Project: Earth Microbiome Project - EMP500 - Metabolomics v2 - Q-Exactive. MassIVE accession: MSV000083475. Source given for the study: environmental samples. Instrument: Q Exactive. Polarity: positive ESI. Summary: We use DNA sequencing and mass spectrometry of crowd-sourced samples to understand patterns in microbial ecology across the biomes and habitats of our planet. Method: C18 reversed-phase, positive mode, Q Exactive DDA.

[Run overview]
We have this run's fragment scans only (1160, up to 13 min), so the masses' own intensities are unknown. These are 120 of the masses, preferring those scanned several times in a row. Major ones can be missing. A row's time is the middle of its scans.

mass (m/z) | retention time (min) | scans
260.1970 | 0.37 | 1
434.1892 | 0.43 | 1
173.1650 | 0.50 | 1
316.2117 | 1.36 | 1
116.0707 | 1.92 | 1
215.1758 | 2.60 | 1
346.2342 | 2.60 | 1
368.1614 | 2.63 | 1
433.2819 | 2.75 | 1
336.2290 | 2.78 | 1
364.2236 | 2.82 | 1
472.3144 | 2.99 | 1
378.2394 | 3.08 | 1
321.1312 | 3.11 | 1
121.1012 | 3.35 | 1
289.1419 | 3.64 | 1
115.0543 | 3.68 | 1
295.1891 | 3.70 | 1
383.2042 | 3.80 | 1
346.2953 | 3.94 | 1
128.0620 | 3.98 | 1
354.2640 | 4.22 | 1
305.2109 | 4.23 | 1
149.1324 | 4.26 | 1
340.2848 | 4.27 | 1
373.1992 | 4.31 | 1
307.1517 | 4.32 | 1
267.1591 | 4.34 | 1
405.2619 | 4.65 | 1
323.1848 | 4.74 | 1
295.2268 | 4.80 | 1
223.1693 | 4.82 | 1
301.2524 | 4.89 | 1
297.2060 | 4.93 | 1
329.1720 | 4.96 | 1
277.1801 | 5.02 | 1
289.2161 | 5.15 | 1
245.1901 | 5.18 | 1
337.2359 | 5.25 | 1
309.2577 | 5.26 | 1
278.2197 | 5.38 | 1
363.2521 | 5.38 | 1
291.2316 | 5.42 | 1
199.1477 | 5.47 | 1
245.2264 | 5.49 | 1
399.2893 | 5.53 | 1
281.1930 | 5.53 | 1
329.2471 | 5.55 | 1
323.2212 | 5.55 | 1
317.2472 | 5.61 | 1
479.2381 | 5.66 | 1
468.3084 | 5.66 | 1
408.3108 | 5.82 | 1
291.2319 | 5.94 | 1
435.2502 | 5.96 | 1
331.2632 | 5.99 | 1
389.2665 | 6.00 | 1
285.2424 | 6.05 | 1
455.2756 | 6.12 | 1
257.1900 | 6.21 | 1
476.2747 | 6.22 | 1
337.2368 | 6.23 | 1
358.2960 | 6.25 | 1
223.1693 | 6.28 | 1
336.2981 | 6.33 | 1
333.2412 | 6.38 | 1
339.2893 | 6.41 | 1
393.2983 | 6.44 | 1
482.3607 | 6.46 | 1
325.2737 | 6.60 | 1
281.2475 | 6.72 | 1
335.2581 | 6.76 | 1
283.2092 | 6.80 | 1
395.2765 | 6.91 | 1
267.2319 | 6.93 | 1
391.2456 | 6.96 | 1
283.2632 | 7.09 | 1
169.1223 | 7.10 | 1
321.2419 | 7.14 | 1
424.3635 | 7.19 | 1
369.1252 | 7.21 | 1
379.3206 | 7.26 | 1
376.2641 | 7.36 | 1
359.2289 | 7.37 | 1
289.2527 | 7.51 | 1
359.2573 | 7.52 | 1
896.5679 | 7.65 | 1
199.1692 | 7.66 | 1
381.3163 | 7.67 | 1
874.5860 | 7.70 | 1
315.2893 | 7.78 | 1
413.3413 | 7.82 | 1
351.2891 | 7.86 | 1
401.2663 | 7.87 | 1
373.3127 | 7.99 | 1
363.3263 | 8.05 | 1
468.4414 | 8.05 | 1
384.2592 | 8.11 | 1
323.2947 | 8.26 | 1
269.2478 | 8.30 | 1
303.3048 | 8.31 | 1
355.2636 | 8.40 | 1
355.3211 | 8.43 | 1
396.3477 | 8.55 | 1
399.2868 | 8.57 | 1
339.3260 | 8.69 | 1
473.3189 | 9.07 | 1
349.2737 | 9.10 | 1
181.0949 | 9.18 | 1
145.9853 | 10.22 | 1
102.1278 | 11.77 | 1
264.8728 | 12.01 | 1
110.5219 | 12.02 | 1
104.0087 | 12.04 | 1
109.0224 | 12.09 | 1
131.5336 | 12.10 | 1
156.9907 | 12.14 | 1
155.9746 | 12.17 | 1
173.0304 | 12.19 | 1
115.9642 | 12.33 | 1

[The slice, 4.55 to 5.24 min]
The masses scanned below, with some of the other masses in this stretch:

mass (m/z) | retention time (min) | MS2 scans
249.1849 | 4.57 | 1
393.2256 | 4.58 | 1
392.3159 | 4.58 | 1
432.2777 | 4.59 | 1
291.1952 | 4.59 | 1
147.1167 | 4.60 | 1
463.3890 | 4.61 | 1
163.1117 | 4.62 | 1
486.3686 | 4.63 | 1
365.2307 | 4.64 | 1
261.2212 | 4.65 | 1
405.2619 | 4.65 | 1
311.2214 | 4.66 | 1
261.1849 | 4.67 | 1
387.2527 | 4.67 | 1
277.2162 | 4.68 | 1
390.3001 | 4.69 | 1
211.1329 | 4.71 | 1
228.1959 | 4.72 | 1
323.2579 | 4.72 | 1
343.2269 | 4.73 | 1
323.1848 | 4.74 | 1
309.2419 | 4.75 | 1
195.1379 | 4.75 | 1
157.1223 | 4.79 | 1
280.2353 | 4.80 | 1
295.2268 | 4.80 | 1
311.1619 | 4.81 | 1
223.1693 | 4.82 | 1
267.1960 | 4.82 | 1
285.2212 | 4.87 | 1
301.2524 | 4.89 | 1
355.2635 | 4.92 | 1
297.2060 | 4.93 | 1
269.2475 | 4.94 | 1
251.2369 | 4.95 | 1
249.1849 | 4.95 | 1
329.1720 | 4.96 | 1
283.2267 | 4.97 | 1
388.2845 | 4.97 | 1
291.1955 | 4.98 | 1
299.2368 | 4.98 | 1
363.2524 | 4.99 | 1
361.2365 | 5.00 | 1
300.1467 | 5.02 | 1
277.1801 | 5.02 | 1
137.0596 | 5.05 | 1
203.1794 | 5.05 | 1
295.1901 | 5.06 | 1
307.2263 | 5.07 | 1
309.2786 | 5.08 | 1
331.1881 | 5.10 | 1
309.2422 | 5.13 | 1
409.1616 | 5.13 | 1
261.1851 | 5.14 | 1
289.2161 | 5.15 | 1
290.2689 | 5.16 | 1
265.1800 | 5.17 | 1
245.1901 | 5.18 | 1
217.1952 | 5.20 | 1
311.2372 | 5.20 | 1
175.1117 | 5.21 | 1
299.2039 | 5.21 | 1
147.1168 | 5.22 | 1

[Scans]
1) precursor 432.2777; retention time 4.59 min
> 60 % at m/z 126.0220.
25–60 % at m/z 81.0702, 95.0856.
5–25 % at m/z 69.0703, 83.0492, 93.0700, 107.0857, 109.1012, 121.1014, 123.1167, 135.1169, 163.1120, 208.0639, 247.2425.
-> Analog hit: FA 18:2 amide of taurine | [M+H]+ | delta +44.0262 | +C2H4O. Likely C22H41NO5S, observed as [M+H]+. Treat the relationship as a lead only.
Peaks:
  163.1120: C11H15O+
  126.0220: C2H8NO3S+
  109.1012: C8H13+
  107.0857: C8H11+
  95.0856: C7H11+
  93.0700: C7H9+
  81.0702: C6H9+
  69.0703: C5H9+

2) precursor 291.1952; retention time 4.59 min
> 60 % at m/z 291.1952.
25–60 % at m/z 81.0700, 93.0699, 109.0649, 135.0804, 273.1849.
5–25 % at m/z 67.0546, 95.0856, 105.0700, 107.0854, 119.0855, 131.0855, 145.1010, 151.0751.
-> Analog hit: FA 18:3;O2 | [M+H-H2O]+ | delta -2.0157 | -H2. That gives C18H27O3+. The formula is firmer than the structure.
Peaks:
  291.1952: C18H27O3+ (precursor)
  273.1849: C18H25O2+
  135.0804: C9H11O+
  119.0855: C9H11+
  109.0649: C7H9O+
  107.0854: C8H11+
  105.0700: C8H9+
  95.0856: C7H11+
  93.0699: C7H9+
  81.0700: C6H9+
  67.0546: C5H7+

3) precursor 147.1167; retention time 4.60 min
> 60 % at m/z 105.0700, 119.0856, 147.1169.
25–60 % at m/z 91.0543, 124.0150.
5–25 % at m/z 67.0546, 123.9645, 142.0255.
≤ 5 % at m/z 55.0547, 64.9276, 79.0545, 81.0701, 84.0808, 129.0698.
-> Composition C11H15+; not identified further. Estimated probability 1.00.
Peaks:
  119.0856: C9H11+
  105.0700: C8H9+
  91.0543: C7H7+
  81.0701: C6H9+
  79.0545: C6H7+
  67.0546: C5H7+
  55.0547: C4H7+

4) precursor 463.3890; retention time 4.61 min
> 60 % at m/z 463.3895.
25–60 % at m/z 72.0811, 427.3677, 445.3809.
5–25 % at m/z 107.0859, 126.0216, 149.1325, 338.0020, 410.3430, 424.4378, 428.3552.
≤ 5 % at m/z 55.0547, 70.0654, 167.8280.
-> Ion C28H51N2O3+, likely [M+H]+ of C28H50N2O3; structure open. Estimated probability 0.96. Class: Steroids and steroid derivatives.
Peaks:
  463.3895: C28H51N2O3+ (precursor)
  427.3677: C28H47N2O+
  410.3430: C28H44NO+
  107.0859: C8H11+
  72.0811: C4H10N+
  70.0654: C4H8N+
  55.0547: C4H7+

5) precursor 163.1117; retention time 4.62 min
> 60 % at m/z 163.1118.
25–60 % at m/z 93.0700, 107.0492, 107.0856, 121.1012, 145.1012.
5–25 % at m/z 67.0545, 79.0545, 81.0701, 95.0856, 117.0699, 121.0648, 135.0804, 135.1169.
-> Composition C11H15O+; not identified further. Estimated probability 1.00.
Peaks:
  163.1118: C11H15O+ (precursor)
  135.0804: C9H11O+
  121.0648: C8H9O+
  117.0699: C9H9+
  107.0856: C8H11+
  107.0492: C7H7O+
  95.0856: C7H11+
  93.0700: C7H9+
  81.0701: C6H9+
  79.0545: C6H7+
  67.0545: C5H7+

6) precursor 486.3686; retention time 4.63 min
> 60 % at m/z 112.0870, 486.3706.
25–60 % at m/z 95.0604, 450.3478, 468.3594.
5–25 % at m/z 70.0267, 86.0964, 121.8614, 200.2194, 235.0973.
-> Ion C29H48N3O3+, likely [M+H]+ of C29H47N3O3; structure open. Estimated probability 0.95. Class: Steroids and steroid derivatives.
Peaks:
  486.3706: C29H48N3O3+ (precursor)
  468.3594: C29H46N3O2+
  450.3478: C29H44N3O+
  112.0870: C5H10N3+
  95.0604: C5H7N2+
  86.0964: C5H12N+
Chance of each structure for C29H47N3O3 [M+H]+:
  CC(CCC(=O)NCCc1cnc[nH]1)C1CCC2C3CC(O)C4CC(O)CCC4(C)C3CCC12C (in silico) 0.10
  something else 0.90

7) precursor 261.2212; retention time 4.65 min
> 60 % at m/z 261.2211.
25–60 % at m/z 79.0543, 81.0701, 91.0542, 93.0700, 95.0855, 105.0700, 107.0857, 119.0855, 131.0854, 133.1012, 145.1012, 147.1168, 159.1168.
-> Composition C18H29O+; not identified further. Estimated probability 1.00.
Peaks:
  261.2211: C18H29O+ (precursor)
  119.0855: C9H11+
  107.0857: C8H11+
  105.0700: C8H9+
  95.0855: C7H11+
  93.0700: C7H9+
  91.0542: C7H7+
  81.0701: C6H9+
  79.0543: C6H7+

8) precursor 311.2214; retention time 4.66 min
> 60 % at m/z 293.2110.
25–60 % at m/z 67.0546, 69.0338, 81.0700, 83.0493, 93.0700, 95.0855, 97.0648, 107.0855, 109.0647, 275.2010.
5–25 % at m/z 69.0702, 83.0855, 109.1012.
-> Composition C18H31O4+; not identified further. Estimated probability 1.00.
Peaks:
  293.2110: C18H29O3+
  275.2010: C18H27O2+
  109.1012: C8H13+
  109.0647: C7H9O+
  107.0855: C8H11+
  97.0648: C6H9O+
  95.0855: C7H11+
  93.0700: C7H9+
  83.0855: C6H11+
  83.0493: C5H7O+
  81.0700: C6H9+
  69.0702: C5H9+
  69.0338: C4H5O+
  67.0546: C5H7+

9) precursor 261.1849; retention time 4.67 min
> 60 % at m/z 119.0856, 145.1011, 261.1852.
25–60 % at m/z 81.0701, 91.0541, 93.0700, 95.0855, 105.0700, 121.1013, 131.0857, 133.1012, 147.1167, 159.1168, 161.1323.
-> Composition C17H25O2+; not identified further. Estimated probability 0.99.
Peaks:
  261.1852: C17H25O2+ (precursor)
  161.1323: C12H17+
  119.0856: C9H11+
  105.0700: C8H9+
  95.0855: C7H11+
  93.0700: C7H9+
  91.0541: C7H7+
  81.0701: C6H9+

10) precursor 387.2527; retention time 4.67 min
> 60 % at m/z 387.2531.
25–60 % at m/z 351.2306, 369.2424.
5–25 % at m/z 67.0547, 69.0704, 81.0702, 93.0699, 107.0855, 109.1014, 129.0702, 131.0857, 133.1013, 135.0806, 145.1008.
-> Composition C24H35O4+; not identified further. Estimated probability 1.00.
Peaks:
  387.2531: C24H35O4+ (precursor)
  369.2424: C24H33O3+
  135.0806: C9H11O+
  129.0702: C10H9+
  109.1014: C8H13+
  107.0855: C8H11+
  93.0699: C7H9+
  81.0702: C6H9+
  69.0704: C5H9+
  67.0547: C5H7+

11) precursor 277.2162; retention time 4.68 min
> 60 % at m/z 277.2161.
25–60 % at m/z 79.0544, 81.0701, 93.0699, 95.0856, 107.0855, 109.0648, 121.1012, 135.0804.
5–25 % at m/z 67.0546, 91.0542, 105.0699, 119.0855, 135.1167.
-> Composition C18H29O2+; not identified further. Estimated probability 1.00.
Peaks:
  277.2161: C18H29O2+ (precursor)
  135.0804: C9H11O+
  119.0855: C9H11+
  109.0648: C7H9O+
  107.0855: C8H11+
  105.0699: C8H9+
  95.0856: C7H11+
  93.0699: C7H9+
  91.0542: C7H7+
  81.0701: C6H9+
  79.0544: C6H7+
  67.0546: C5H7+

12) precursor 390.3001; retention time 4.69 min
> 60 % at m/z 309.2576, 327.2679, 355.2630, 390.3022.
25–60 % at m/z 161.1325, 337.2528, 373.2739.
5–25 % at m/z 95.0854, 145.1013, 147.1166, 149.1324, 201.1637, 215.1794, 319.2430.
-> Composition C24H40NO3+; not identified further. Estimated probability 0.99.
Peaks:
  390.3022: C24H40NO3+ (precursor)
  373.2739: C24H37O3+
  355.2630: C24H35O2+
  337.2528: C24H33O+
  327.2679: C23H35O+
  319.2430: C24H31+
  309.2576: C23H33+
  215.1794: C16H23+
  201.1637: C15H21+
  161.1325: C12H17+
  95.0854: C7H11+

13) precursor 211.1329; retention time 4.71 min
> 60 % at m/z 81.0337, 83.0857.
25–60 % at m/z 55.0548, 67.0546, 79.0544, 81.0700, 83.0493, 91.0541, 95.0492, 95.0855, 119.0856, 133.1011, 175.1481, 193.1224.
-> Composition C12H19O3+; not identified further. Estimated probability 1.00.
Peaks:
  193.1224: C12H17O2+
  119.0856: C9H11+
  95.0855: C7H11+
  95.0492: C6H7O+
  91.0541: C7H7+
  83.0857: C6H11+
  83.0493: C5H7O+
  81.0700: C6H9+
  81.0337: C5H5O+
  79.0544: C6H7+
  67.0546: C5H7+
  55.0548: C4H7+
Chance of each structure for C12H18O3 [M+H]+:
  2-furan-octanoic acid, O=C(O)CCCCCCCc1ccco1 0.35
  something else 0.65

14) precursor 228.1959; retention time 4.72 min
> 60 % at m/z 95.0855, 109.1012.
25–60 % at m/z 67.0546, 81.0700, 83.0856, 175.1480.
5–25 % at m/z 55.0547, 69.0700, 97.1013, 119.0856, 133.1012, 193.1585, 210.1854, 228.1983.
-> Composition C13H26NO2+; not identified further. Estimated probability 1.00. Class: Fatty Acyls.
Peaks:
  228.1983: C13H26NO2+ (precursor)
  210.1854: C13H24NO+
  193.1585: C13H21O+
  175.1480: C13H19+
  119.0856: C9H11+
  109.1012: C8H13+
  97.1013: C7H13+
  95.0855: C7H11+
  83.0856: C6H11+
  81.0700: C6H9+
  69.0700: C5H9+
  67.0546: C5H7+
  55.0547: C4H7+

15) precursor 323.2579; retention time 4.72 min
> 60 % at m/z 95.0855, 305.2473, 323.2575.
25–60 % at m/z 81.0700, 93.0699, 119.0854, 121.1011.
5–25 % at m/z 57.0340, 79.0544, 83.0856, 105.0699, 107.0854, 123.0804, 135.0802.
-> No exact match. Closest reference: FA 18:2;O3 ([M+H-2H2O]+ 293.2111), shifted by +30.0470 (+C2H6). Ion formula C20H35O3+. Treat the relationship as a lead only.
Peaks:
  323.2575: C20H35O3+ (precursor)
  305.2473: C20H33O2+
  135.0802: C9H11O+
  123.0804: C8H11O+
  119.0854: C9H11+
  107.0854: C8H11+
  105.0699: C8H9+
  95.0855: C7H11+
  93.0699: C7H9+
  83.0856: C6H11+
  81.0700: C6H9+
  79.0544: C6H7+

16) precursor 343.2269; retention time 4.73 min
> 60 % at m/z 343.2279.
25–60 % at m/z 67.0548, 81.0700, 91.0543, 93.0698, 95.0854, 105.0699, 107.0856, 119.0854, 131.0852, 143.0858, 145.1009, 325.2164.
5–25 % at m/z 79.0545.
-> Composition C22H31O3+; not identified further. Estimated probability 1.00.
Peaks:
  343.2279: C22H31O3+ (precursor)
  325.2164: C22H29O2+
  143.0858: C11H11+
  119.0854: C9H11+
  107.0856: C8H11+
  105.0699: C8H9+
  95.0854: C7H11+
  93.0698: C7H9+
  91.0543: C7H7+
  81.0700: C6H9+
  79.0545: C6H7+
  67.0548: C5H7+

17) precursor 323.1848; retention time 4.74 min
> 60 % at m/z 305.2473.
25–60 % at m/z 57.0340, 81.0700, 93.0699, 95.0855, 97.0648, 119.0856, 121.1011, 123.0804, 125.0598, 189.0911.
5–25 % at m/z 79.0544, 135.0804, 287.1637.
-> Ion C18H27O5+, likely [M+H]+ of C18H26O5; structure open. A better scan would help confirm this. Estimated probability 0.78.
Peaks:
  287.1637: C18H23O3+
  189.0911: C12H13O2+
  135.0804: C9H11O+
  125.0598: C7H9O2+
  123.0804: C8H11O+
  119.0856: C9H11+
  97.0648: C6H9O+
  95.0855: C7H11+
  93.0699: C7H9+
  81.0700: C6H9+
  79.0544: C6H7+
  57.0340: C3H5O+

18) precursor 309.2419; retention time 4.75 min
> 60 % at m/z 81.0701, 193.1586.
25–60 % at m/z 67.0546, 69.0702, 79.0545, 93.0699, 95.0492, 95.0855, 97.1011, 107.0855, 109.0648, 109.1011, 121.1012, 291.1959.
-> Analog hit: FA 18:2;O | [M+H]+ | delta +12.0000 | +C. Likely C19H32O3, observed as [M+H]+. Treat the relationship as a lead only.
Peaks:
  109.1011: C8H13+
  109.0648: C7H9O+
  107.0855: C8H11+
  97.1011: C7H13+
  95.0855: C7H11+
  95.0492: C6H7O+
  93.0699: C7H9+
  81.0701: C6H9+
  79.0545: C6H7+
  69.0702: C5H9+
  67.0546: C5H7+

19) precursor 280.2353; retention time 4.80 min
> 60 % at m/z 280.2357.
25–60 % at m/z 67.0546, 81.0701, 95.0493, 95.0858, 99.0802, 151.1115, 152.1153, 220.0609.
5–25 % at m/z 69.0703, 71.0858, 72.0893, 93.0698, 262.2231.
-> Composition C18H31O2+; not identified further. The selected precursor is its M+1 isotope peak. Estimated probability 0.98.

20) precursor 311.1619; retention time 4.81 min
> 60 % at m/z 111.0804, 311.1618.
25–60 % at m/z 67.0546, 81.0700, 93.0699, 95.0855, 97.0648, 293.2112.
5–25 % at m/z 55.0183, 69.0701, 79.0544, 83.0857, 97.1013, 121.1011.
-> Ion C18H24NaO3+, likely [M+Na]+ of C18H24O3; structure open. Another ion of the same compound would help confirm this. Estimated probability 0.79.
Peaks:
  311.1618: C18H24NaO3+ (precursor)
  111.0804: C7H11O+
  97.1013: C7H13+
  97.0648: C6H9O+
  95.0855: C7H11+
  93.0699: C7H9+
  83.0857: C6H11+
  81.0700: C6H9+
  79.0544: C6H7+
  69.0701: C5H9+
  67.0546: C5H7+
  55.0183: C3H3O+

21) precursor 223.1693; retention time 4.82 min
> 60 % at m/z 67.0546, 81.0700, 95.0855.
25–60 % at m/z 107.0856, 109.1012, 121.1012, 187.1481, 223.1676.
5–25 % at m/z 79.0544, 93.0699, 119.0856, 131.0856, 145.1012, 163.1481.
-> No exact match. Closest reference: b-Caryophyllene oxide, C=C1CCC2OC2(C)CCC2C1CC2(C)C ([M+H]+ 221.1900), shifted by +1.9793 (+O -CH2). So [M+H]+ of C14H22O2. The link is tentative.
Peaks:
  223.1676: C14H23O2+ (precursor)
  163.1481: C12H19+
  119.0856: C9H11+
  109.1012: C8H13+
  107.0856: C8H11+
  95.0855: C7H11+
  93.0699: C7H9+
  81.0700: C6H9+
  79.0544: C6H7+
  67.0546: C5H7+

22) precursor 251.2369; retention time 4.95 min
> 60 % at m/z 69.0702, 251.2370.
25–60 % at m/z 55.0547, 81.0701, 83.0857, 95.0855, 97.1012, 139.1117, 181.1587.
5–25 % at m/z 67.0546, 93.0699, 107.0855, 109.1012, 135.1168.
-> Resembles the [M+H-H2O]+ spectrum of FA 16:1 (m/z 237.2213); the precursor differs by +CH2. That gives C17H31O+. Probably one more CH2 (methylated form or homolog); the site is not known. The link is tentative.
Peaks:
  251.2370: C17H31O+ (precursor)
  181.1587: C12H21O+
  139.1117: C9H15O+
  109.1012: C8H13+
  107.0855: C8H11+
  97.1012: C7H13+
  95.0855: C7H11+
  93.0699: C7H9+
  83.0857: C6H11+
  81.0701: C6H9+
  69.0702: C5H9+
  67.0546: C5H7+
  55.0547: C4H7+

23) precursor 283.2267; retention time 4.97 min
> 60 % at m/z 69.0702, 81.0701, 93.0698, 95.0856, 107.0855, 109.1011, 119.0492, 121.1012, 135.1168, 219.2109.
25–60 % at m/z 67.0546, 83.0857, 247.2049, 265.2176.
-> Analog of FA 18:2;O; mass difference -14.0157, -CH2. So [M+H]+ of C17H30O3. The scaffold is a hypothesis.
Peaks:
  247.2049: C17H27O+
  109.1011: C8H13+
  107.0855: C8H11+
  95.0856: C7H11+
  93.0698: C7H9+
  83.0857: C6H11+
  81.0701: C6H9+
  69.0702: C5H9+
  67.0546: C5H7+

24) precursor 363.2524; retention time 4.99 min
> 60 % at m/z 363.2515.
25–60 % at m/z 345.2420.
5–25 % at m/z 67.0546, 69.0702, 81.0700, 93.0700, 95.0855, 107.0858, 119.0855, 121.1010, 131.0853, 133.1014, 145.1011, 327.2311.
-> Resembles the [M+H-H2O]+ spectrum of FA 18:4;O (m/z 275.2006); the precursor differs by +C4H8O2. Ion formula C22H35O4+. The formula is firmer than the structure.
Peaks:
  363.2515: C22H35O4+ (precursor)
  345.2420: C22H33O3+
  119.0855: C9H11+
  107.0858: C8H11+
  95.0855: C7H11+
  93.0700: C7H9+
  81.0700: C6H9+
  69.0702: C5H9+
  67.0546: C5H7+

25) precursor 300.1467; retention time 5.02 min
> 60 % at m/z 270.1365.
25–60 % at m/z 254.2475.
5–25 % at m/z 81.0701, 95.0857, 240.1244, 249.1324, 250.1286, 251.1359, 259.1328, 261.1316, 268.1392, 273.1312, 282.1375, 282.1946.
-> Precursor loses CH2O to 270.1365. Small ions: 95.0857 C7H11+, 81.0701 C6H9+.

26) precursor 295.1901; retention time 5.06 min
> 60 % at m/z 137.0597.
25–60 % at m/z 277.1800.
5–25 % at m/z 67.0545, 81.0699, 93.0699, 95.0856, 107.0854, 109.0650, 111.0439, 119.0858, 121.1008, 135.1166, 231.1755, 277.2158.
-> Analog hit: FA 18:2;O3 | [M+H-2H2O]+ | delta +1.9793 | +O -CH2. That gives C17H27O4+. Treat the relationship as a lead only.
Peaks:
  277.1800: C17H25O3+
  137.0597: C8H9O2+
  119.0858: C9H11+
  111.0439: C6H7O2+
  109.0650: C7H9O+
  107.0854: C8H11+
  95.0856: C7H11+
  93.0699: C7H9+
  81.0699: C6H9+
  67.0545: C5H7+

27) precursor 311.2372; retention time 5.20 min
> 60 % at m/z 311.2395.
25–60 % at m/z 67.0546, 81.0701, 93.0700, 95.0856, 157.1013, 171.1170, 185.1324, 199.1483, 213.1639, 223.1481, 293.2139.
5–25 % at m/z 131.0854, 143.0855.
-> Candidate ion formulas, none certain: C22H31O+ 0.89. Under C22H31O+: assigned product ions: 223.1481 C17H19+, 213.1639 C16H21+, 199.1483 C15H19+, 185.1324 C14H17+, 171.1170 C13H15+, 157.1013 C12H13+, 143.0855 C11H11+, 95.0856 C7H11+, 93.0700 C7H9+, 81.0701 C6H9+, 67.0546 C5H7+.

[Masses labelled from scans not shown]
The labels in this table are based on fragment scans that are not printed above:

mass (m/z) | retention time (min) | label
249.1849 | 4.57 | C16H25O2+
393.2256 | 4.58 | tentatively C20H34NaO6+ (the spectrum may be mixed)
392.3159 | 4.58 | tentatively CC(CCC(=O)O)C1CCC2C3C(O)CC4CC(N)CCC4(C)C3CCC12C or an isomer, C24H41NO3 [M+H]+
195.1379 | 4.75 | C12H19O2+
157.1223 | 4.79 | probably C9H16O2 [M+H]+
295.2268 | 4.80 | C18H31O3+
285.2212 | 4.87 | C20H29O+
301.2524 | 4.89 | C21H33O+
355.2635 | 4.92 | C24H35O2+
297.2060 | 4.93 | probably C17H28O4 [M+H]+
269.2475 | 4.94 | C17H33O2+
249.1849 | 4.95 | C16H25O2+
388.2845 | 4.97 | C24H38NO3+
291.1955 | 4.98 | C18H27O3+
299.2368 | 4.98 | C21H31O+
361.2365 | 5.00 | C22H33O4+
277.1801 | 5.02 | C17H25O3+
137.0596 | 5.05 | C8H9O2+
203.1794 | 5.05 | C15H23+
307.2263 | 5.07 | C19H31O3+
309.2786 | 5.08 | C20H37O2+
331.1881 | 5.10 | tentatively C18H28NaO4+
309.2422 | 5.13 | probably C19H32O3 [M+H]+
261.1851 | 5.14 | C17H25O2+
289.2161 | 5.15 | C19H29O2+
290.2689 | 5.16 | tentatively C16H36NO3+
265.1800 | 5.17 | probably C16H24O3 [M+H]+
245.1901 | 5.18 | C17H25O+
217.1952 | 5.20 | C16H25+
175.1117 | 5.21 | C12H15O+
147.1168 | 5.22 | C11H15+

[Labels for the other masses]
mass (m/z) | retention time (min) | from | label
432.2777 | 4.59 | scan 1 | probably C22H41NO5S [M+H]+
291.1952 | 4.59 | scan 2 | C18H27O3+
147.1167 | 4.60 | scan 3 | C11H15+
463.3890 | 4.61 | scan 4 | probably C28H50N2O3 [M+H]+
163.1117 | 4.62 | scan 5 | C11H15O+
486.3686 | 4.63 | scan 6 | probably C29H47N3O3 [M+H]+
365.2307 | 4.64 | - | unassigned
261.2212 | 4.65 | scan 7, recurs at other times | C18H29O+ (perhaps background, or a peak's tail)
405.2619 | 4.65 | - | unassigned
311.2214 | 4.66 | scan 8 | C18H31O4+
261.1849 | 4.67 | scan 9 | C17H25O2+
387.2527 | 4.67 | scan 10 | C24H35O4+
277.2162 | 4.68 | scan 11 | C18H29O2+
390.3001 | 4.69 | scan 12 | C24H40NO3+
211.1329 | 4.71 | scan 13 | C12H19O3+
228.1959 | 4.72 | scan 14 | C13H26NO2+
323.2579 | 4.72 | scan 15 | C20H35O3+
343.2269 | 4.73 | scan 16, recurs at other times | C22H31O3+ (perhaps background, or a peak's tail)
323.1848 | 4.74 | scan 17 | probably C18H26O5 [M+H]+
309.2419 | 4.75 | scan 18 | probably C19H32O3 [M+H]+
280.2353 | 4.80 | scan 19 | perhaps an isotope peak of C18H31O2+
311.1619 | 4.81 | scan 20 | probably C18H24O3 [M+Na]+
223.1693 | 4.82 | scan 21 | probably C14H22O2 [M+H]+
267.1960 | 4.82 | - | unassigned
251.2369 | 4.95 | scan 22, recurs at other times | C17H31O+ (perhaps background, or a peak's tail)
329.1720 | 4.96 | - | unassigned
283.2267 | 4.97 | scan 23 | probably C17H30O3 [M+H]+
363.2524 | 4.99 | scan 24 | C22H35O4+
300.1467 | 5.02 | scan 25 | unassigned
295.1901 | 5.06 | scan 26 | C17H27O4+
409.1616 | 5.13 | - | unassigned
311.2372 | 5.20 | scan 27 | unassigned
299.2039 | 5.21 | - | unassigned